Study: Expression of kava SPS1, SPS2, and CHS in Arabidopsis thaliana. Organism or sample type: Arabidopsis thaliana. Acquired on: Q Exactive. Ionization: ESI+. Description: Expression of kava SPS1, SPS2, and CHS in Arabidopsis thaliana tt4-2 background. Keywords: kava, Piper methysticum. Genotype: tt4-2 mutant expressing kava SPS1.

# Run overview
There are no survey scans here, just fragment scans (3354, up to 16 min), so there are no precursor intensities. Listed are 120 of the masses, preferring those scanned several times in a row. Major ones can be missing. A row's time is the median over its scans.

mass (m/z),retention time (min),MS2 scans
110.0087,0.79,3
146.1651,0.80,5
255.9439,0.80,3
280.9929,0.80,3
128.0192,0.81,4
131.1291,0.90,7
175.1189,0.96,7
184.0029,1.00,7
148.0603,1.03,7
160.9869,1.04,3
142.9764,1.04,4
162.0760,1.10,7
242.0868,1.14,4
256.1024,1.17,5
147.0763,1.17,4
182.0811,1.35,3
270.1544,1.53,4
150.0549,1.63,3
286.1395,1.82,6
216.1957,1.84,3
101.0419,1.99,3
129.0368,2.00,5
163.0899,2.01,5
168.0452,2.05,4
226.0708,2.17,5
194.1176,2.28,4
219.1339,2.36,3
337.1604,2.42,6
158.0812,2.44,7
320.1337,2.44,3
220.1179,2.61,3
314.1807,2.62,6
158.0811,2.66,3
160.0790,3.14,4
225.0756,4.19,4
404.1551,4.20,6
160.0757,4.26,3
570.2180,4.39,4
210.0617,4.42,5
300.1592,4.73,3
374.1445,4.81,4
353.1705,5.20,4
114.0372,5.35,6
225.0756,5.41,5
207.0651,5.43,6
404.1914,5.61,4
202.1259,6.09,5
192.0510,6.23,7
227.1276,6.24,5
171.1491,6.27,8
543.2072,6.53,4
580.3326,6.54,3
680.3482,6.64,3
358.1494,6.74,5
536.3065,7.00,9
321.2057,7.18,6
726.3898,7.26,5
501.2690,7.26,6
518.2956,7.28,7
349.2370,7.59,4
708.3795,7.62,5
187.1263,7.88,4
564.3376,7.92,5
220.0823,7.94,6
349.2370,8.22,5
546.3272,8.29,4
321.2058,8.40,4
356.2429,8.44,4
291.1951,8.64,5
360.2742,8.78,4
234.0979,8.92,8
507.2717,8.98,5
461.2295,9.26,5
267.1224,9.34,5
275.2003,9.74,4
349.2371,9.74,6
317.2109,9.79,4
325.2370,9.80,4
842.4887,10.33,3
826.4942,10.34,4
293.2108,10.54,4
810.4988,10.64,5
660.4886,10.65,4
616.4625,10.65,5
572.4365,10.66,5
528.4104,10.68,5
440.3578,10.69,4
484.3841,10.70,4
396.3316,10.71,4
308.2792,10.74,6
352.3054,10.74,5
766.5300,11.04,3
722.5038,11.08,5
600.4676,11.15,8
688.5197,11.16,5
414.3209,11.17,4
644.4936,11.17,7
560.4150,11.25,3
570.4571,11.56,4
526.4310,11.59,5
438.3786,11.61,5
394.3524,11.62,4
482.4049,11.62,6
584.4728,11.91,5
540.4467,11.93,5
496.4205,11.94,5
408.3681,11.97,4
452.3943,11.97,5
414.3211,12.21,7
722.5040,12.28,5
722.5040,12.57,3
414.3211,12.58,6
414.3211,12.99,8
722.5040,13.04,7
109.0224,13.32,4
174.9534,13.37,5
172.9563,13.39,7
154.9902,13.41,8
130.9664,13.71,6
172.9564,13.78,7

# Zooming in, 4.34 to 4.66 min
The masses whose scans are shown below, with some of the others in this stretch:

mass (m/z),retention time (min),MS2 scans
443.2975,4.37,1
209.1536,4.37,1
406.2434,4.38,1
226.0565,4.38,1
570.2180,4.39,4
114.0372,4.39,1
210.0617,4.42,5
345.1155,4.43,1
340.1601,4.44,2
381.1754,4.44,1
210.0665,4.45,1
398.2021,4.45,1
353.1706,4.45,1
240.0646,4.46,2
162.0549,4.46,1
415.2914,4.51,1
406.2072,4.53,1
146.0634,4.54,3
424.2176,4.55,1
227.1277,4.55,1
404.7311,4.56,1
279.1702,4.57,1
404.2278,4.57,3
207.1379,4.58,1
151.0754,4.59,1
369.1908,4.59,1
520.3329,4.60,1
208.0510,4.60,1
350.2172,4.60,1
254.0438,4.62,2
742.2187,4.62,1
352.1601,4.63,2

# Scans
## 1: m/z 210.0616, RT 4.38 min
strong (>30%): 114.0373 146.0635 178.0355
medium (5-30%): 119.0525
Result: C7H16NO2S2+; most likely C7H15NO2S2 as [M+H]+. No structure assigned. (p = 0.95).
Peak formulas, by exact mass:
- 114.0373 = C5H8NS+
- 119.0525 = C5H11OS+ loss of C2H5NOS
- 146.0635 = C6H12NOS+ loss of CH4OS
- 178.0355 = C6H12NOS2+ loss of CH4O

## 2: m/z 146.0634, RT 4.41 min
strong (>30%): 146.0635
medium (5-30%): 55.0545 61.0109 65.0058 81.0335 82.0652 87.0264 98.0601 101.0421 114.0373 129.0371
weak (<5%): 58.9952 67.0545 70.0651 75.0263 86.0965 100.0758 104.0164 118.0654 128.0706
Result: Composition C6H12NOS+; not identified further. (p = 1.00). Likely class: Sulfoxides.
Peak formulas, by exact mass:
- 55.0545 = C4H7+ loss of C2H5NOS
- 58.9952 = C2H3S+ loss of C4H9NO
- 61.0109 = C2H5S+ loss of C4H7NO
- 65.0058 = CH5OS+ loss of C5H7N
- 67.0545 = C5H7+ loss of CH5NOS
- 70.0651 = C4H8N+ loss of C2H4OS
- 75.0263 = C3H7S+ loss of C3H5NO
- 81.0335 = C5H5O+
- 82.0652 = C5H8N+ loss of CH4OS
- 86.0965 = C5H12N+ loss of COS
- 87.0264 = C4H7S+ loss of C2H5NO
- 98.0601 = C5H8NO+ loss of CH4S
- 100.0758 = C5H10NO+ loss of CH2S
- 101.0421 = C5H9S+ loss of CH3NO
- 104.0164 = C3H6NOS+ loss of C3H6
- 114.0373 = C5H8NS+ loss of CH4O
- 129.0371 = C6H9OS+ loss of NH3
- 146.0635 = precursor

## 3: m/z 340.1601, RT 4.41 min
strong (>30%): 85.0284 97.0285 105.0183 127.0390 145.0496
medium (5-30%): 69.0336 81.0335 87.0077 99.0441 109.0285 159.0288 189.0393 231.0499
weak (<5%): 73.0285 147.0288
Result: C13H26NO9+; most likely C13H22O9 as [M+NH4]+. No structure assigned. (p = 0.99).
Peak formulas, by exact mass:
- 69.0336 = C4H5O+
- 73.0285 = C3H5O2+
- 81.0335 = C5H5O+
- 85.0284 = C4H5O2+
- 87.0077 = C3H3O3+
- 97.0285 = C5H5O2+
- 99.0441 = C5H7O2+
- 105.0183 = C3H5O4+
- 109.0285 = C6H5O2+
- 127.0390 = C6H7O3+
- 145.0496 = C6H9O4+
- 147.0288 = C5H7O5+
- 159.0288 = C6H7O5+
Candidates for C13H22O9 [M+NH4]+, with the chance of each:
- CCCCOC1OC(COC(=O)CC(=O)O)C(O)C(O)C1O (in silico), p=0.11
- CC(C)COC1OC(COC(=O)CC(=O)O)C(O)C(O)C1O (in silico), p=0.03
- other, p=0.86

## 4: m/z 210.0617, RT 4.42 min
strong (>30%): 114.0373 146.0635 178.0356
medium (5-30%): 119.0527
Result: C7H16NO2S2+; most likely C7H15NO2S2 as [M+H]+. No structure assigned. (p = 0.95).
Peak formulas, by exact mass:
- 114.0373 = C5H8NS+
- 119.0527 = C5H11OS+ loss of C2H5NOS
- 146.0635 = C6H12NOS+ loss of CH4OS
- 178.0356 = C6H12NOS2+ loss of CH4O

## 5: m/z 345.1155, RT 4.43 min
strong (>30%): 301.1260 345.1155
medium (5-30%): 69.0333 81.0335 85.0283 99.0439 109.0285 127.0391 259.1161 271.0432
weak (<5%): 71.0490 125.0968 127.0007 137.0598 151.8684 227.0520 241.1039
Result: Comes out with scan 3, and together they fit one molecule, C13H22O9, as [M+NH4]+ there and [M+Na]+ here. So this ion is probably C13H22NaO9+.
Peak formulas, by exact mass:
- 69.0333 = C4H5O+
- 71.0490 = C4H7O+
- 81.0335 = C5H5O+
- 85.0283 = C4H5O2+
- 99.0439 = C5H7O2+
- 109.0285 = C6H5O2+
- 125.0968 = C8H13O+
- 127.0007 = C3H4NaO4+
- 127.0391 = C6H7O3+
- 137.0598 = C8H9O2+
- 227.0520 = C8H12NaO6+
- 241.1039 = C10H18NaO5+
- 259.1161 = C10H20NaO6+ loss of C3H2O3
- 271.0432 = C9H12NaO8+ loss of C4H10O
- 301.1260 = C12H22NaO7+ loss of CO2
- 345.1155 = precursor

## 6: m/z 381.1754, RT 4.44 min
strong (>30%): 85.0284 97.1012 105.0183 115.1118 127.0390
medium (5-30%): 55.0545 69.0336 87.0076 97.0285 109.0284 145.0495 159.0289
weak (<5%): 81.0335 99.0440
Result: C16H29O10+; most likely C16H28O10 as [M+H]+. No structure assigned. (p = 0.99). Likely class: Fatty Acyls.
Peak formulas, by exact mass:
- 55.0545 = C4H7+
- 69.0336 = C4H5O+
- 81.0335 = C5H5O+
- 85.0284 = C4H5O2+
- 87.0076 = C3H3O3+
- 97.0285 = C5H5O2+
- 97.1012 = C7H13+
- 99.0440 = C5H7O2+
- 105.0183 = C3H5O4+
- 109.0284 = C6H5O2+
- 115.1118 = C7H15O+
- 127.0390 = C6H7O3+
- 145.0495 = C6H9O4+
- 159.0289 = C6H7O5+

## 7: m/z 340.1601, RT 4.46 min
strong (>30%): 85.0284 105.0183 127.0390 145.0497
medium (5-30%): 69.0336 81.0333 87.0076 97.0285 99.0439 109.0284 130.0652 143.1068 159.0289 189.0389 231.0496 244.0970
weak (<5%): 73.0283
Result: C13H26NO9+; most likely C13H22O9 as [M+NH4]+. No structure assigned. (p = 0.99).
Peak formulas, by exact mass:
- 69.0336 = C4H5O+
- 73.0283 = C3H5O2+
- 81.0333 = C5H5O+
- 85.0284 = C4H5O2+
- 87.0076 = C3H3O3+
- 97.0285 = C5H5O2+
- 99.0439 = C5H7O2+
- 105.0183 = C3H5O4+
- 109.0284 = C6H5O2+
- 127.0390 = C6H7O3+
- 143.1068 = C8H15O2+
- 145.0497 = C6H9O4+
- 159.0289 = C6H7O5+
Candidates for C13H22O9 [M+NH4]+, with the chance of each:
- CCCCOC1OC(COC(=O)CC(=O)O)C(O)C(O)C1O (in silico), p=0.11
- CC(C)COC1OC(COC(=O)CC(=O)O)C(O)C(O)C1O (in silico), p=0.03
- other, p=0.86

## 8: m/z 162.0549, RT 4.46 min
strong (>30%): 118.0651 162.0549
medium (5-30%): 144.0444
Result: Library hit: Indole-3-carboxylic acid; C9H7NO2; [M+H]+; O=C(O)c1c[nH]c2ccccc12. Class: Indoles and derivatives.
Peak formulas, by exact mass:
- 118.0651 = C8H8N+ loss of CO2
- 144.0444 = C9H6NO+ loss of H2O
- 162.0549 = precursor

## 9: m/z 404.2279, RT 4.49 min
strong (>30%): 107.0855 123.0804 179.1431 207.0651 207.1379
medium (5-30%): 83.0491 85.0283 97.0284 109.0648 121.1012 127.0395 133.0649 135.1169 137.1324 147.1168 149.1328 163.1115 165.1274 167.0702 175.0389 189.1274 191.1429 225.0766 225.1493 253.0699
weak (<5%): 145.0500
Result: C19H34NO8+; most likely C19H30O8 as [M+NH4]+. No structure assigned. (p = 0.96).
Peak formulas, by exact mass:
- 83.0491 = C5H7O+
- 85.0283 = C4H5O2+
- 97.0284 = C5H5O2+
- 107.0855 = C8H11+
- 109.0648 = C7H9O+
- 121.1012 = C9H13+
- 123.0804 = C8H11O+
- 127.0395 = C6H7O3+
- 133.0649 = C9H9O+
- 135.1169 = C10H15+
- 137.1324 = C10H17+
- 145.0500 = C6H9O4+
- 147.1168 = C11H15+
- 149.1328 = C11H17+
- 163.1115 = C11H15O+
- 165.1274 = C11H17O+
- 167.0702 = C9H11O3+
- 175.0389 = C10H7O3+
- 179.1431 = C12H19O+
- 189.1274 = C13H17O+
- 191.1429 = C13H19O+
- 207.0651 = C11H11O4+
- 207.1379 = C13H19O2+
- 225.1493 = C13H21O3+

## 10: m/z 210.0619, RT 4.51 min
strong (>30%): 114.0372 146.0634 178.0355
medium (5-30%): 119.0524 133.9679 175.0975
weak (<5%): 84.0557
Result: C7H16NO2S2+; most likely C7H15NO2S2 as [M+H]+. No structure assigned. (p = 0.95).
Peak formulas, by exact mass:
- 114.0372 = C5H8NS+
- 119.0524 = C5H11OS+ loss of C2H5NOS
- 146.0634 = C6H12NOS+ loss of CH4OS
- 178.0355 = C6H12NOS2+ loss of CH4O

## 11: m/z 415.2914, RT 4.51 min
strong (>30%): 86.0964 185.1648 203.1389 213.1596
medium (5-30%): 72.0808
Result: C20H39N4O5+; most likely C20H38N4O5 as [M+H]+. No structure assigned. (p = 0.99). Likely class: Polypeptides.
Peak formulas, by exact mass:
- 72.0808 = C4H10N+
- 86.0964 = C5H12N+
- 185.1648 = C10H21N2O+
- 203.1389 = C9H19N2O3+
- 213.1596 = C11H21N2O2+

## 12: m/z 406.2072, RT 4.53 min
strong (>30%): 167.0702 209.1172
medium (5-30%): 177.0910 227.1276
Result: C18H32NO9+; most likely C18H28O9 as [M+NH4]+. No structure assigned. (p = 0.99).
Peak formulas, by exact mass:
- 167.0702 = C9H11O3+
- 177.0910 = C11H13O2+
- 209.1172 = C12H17O3+
- 227.1276 = C12H19O4+

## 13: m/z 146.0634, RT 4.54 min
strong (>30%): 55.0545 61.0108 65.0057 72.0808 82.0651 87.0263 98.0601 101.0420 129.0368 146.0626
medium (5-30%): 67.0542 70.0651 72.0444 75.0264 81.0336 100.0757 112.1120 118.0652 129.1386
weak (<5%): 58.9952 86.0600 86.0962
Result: Composition C6H12NOS+; not identified further. (p = 1.00). Likely class: Sulfoxides.
Peak formulas, by exact mass:
- 55.0545 = C4H7+ loss of C2H5NOS
- 58.9952 = C2H3S+ loss of C4H9NO
- 61.0108 = C2H5S+ loss of C4H7NO
- 65.0057 = CH5OS+ loss of C5H7N
- 67.0542 = C5H7+ loss of CH5NOS
- 70.0651 = C4H8N+ loss of C2H4OS
- 72.0444 = C3H6NO+ loss of C3H6S
- 72.0808 = C4H10N+ loss of C2H2OS
- 75.0264 = C3H7S+ loss of C3H5NO
- 81.0336 = C5H5O+
- 82.0651 = C5H8N+ loss of CH4OS
- 86.0600 = C4H8NO+ loss of C2H4S
- 86.0962 = C5H12N+ loss of COS
- 87.0263 = C4H7S+ loss of C2H5NO
- 98.0601 = C5H8NO+ loss of CH4S
- 100.0757 = C5H10NO+ loss of CH2S
- 101.0420 = C5H9S+ loss of CH3NO
- 129.0368 = C6H9OS+ loss of NH3
- 146.0626 = precursor

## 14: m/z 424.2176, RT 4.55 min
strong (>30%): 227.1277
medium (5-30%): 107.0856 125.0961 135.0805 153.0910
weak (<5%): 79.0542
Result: C18H34NO10+; most likely C18H30O10 as [M+NH4]+. No structure assigned. (p = 0.98).
Peak formulas, by exact mass:
- 79.0542 = C6H7+
- 107.0856 = C8H11+
- 125.0961 = C8H13O+
- 135.0805 = C9H11O+
- 153.0910 = C9H13O2+
- 227.1277 = C12H19O4+

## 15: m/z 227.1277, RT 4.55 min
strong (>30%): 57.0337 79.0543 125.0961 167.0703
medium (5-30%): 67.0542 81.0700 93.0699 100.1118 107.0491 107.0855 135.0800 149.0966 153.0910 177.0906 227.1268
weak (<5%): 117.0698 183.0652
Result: Composition C12H19O4+; not identified further. Possibly formed in the source. (p = 1.00).
Peak formulas, by exact mass:
- 57.0337 = C3H5O+
- 67.0542 = C5H7+
- 79.0543 = C6H7+
- 81.0700 = C6H9+
- 93.0699 = C7H9+
- 107.0491 = C7H7O+
- 107.0855 = C8H11+
- 117.0698 = C9H9+
- 125.0961 = C8H13O+
- 135.0800 = C9H11O+ loss of C3H8O3
- 149.0966 = C10H13O+ loss of C2H6O3
- 153.0910 = C9H13O2+ loss of C3H6O2
- 167.0703 = C9H11O3+ loss of C3H8O
- 177.0906 = C11H13O2+
- 183.0652 = C9H11O4+ loss of C3H8
- 227.1268 = precursor

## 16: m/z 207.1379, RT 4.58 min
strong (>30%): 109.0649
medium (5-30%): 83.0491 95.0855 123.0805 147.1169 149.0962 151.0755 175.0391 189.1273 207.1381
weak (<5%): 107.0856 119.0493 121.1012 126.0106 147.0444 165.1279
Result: Composition C13H19O2+; not identified further. (p = 1.00).
Peak formulas, by exact mass:
- 83.0491 = C5H7O+
- 95.0855 = C7H11+
- 107.0856 = C8H11+
- 109.0649 = C7H9O+ loss of C6H10O
- 119.0493 = C8H7O+ loss of C5H12O
- 121.1012 = C9H13+ loss of C4H6O2
- 123.0805 = C8H11O+ loss of C5H8O
- 147.1169 = C11H15+ loss of C2H4O2
- 149.0962 = C10H13O+ loss of C3H6O
- 151.0755 = C9H11O2+ loss of C4H8
- 165.1279 = C11H17O+ loss of C2H2O
- 189.1273 = C13H17O+ loss of H2O
- 207.1381 = precursor

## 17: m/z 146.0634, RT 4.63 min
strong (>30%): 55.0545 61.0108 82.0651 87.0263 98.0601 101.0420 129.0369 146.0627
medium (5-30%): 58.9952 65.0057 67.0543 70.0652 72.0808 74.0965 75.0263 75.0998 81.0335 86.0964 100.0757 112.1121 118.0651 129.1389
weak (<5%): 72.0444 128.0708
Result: Composition C6H12NOS+; not identified further. (p = 1.00). Likely class: Sulfoxides.
Peak formulas, by exact mass:
- 55.0545 = C4H7+ loss of C2H5NOS
- 58.9952 = C2H3S+ loss of C4H9NO
- 61.0108 = C2H5S+ loss of C4H7NO
- 65.0057 = CH5OS+ loss of C5H7N
- 67.0543 = C5H7+ loss of CH5NOS
- 70.0652 = C4H8N+ loss of C2H4OS
- 72.0444 = C3H6NO+ loss of C3H6S
- 72.0808 = C4H10N+ loss of C2H2OS
- 74.0965 = C4H12N+ loss of C2OS
- 75.0263 = C3H7S+ loss of C3H5NO
- 81.0335 = C5H5O+
- 82.0651 = C5H8N+ loss of CH4OS
- 86.0964 = C5H12N+ loss of COS
- 87.0263 = C4H7S+ loss of C2H5NO
- 98.0601 = C5H8NO+ loss of CH4S
- 100.0757 = C5H10NO+ loss of CH2S
- 101.0420 = C5H9S+ loss of CH3NO
- 129.0369 = C6H9OS+ loss of NH3
- 146.0627 = precursor

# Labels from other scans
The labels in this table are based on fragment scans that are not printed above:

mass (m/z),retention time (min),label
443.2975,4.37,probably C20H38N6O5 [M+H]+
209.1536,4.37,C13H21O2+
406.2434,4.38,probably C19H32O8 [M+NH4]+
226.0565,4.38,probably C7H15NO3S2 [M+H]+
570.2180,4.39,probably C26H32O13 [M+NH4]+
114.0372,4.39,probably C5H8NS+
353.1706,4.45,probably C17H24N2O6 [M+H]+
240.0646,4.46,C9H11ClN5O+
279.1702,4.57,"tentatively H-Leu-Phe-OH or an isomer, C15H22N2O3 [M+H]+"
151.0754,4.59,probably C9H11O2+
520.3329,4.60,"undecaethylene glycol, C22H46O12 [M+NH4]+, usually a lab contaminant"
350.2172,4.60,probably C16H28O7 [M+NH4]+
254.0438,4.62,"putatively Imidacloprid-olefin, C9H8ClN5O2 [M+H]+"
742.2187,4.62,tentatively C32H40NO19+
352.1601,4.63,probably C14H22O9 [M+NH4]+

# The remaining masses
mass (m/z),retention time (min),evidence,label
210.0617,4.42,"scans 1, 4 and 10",probably C7H15NO2S2 [M+H]+
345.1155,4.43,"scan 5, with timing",probably [M+Na]+ of the molecule that gives 340.1601 (C13H22O9)
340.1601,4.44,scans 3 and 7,probably C13H22O9 [M+NH4]+
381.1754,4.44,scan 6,probably C16H28O10 [M+H]+
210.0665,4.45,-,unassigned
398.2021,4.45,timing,probably [M+NH4]+ of the molecule that gives 381.1754 (C16H28O10)
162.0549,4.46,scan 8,"putatively Indole-3-carboxylic acid, C9H7NO2 [M+H]+"
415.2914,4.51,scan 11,probably C20H38N4O5 [M+H]+
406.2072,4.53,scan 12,probably C18H28O9 [M+NH4]+
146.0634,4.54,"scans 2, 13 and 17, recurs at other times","C6H12NOS+ (perhaps background, or a peak's tail)"
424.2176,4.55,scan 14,probably C18H30O10 [M+NH4]+
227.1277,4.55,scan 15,C12H19O4+
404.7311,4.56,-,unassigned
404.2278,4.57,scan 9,probably C19H30O8 [M+NH4]+
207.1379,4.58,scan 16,C13H19O2+
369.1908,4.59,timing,probably [M+H-H2O]+ of the molecule that gives 404.2278 (C19H30O8)
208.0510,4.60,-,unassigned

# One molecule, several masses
- At 4.44 min, 2 masses probably come from one molecule, C13H22O9: 340.1601 [M+NH4]+ and 345.1155 [M+Na]+.
- At 4.44 min, 2 masses probably come from one molecule, C16H28O10: 381.1754 [M+H]+ and 398.2021 [M+NH4]+.
- At 4.57 min, 2 masses probably come from one molecule, C19H30O8: 404.2278 [M+NH4]+ and 369.1908 [M+H-H2O]+.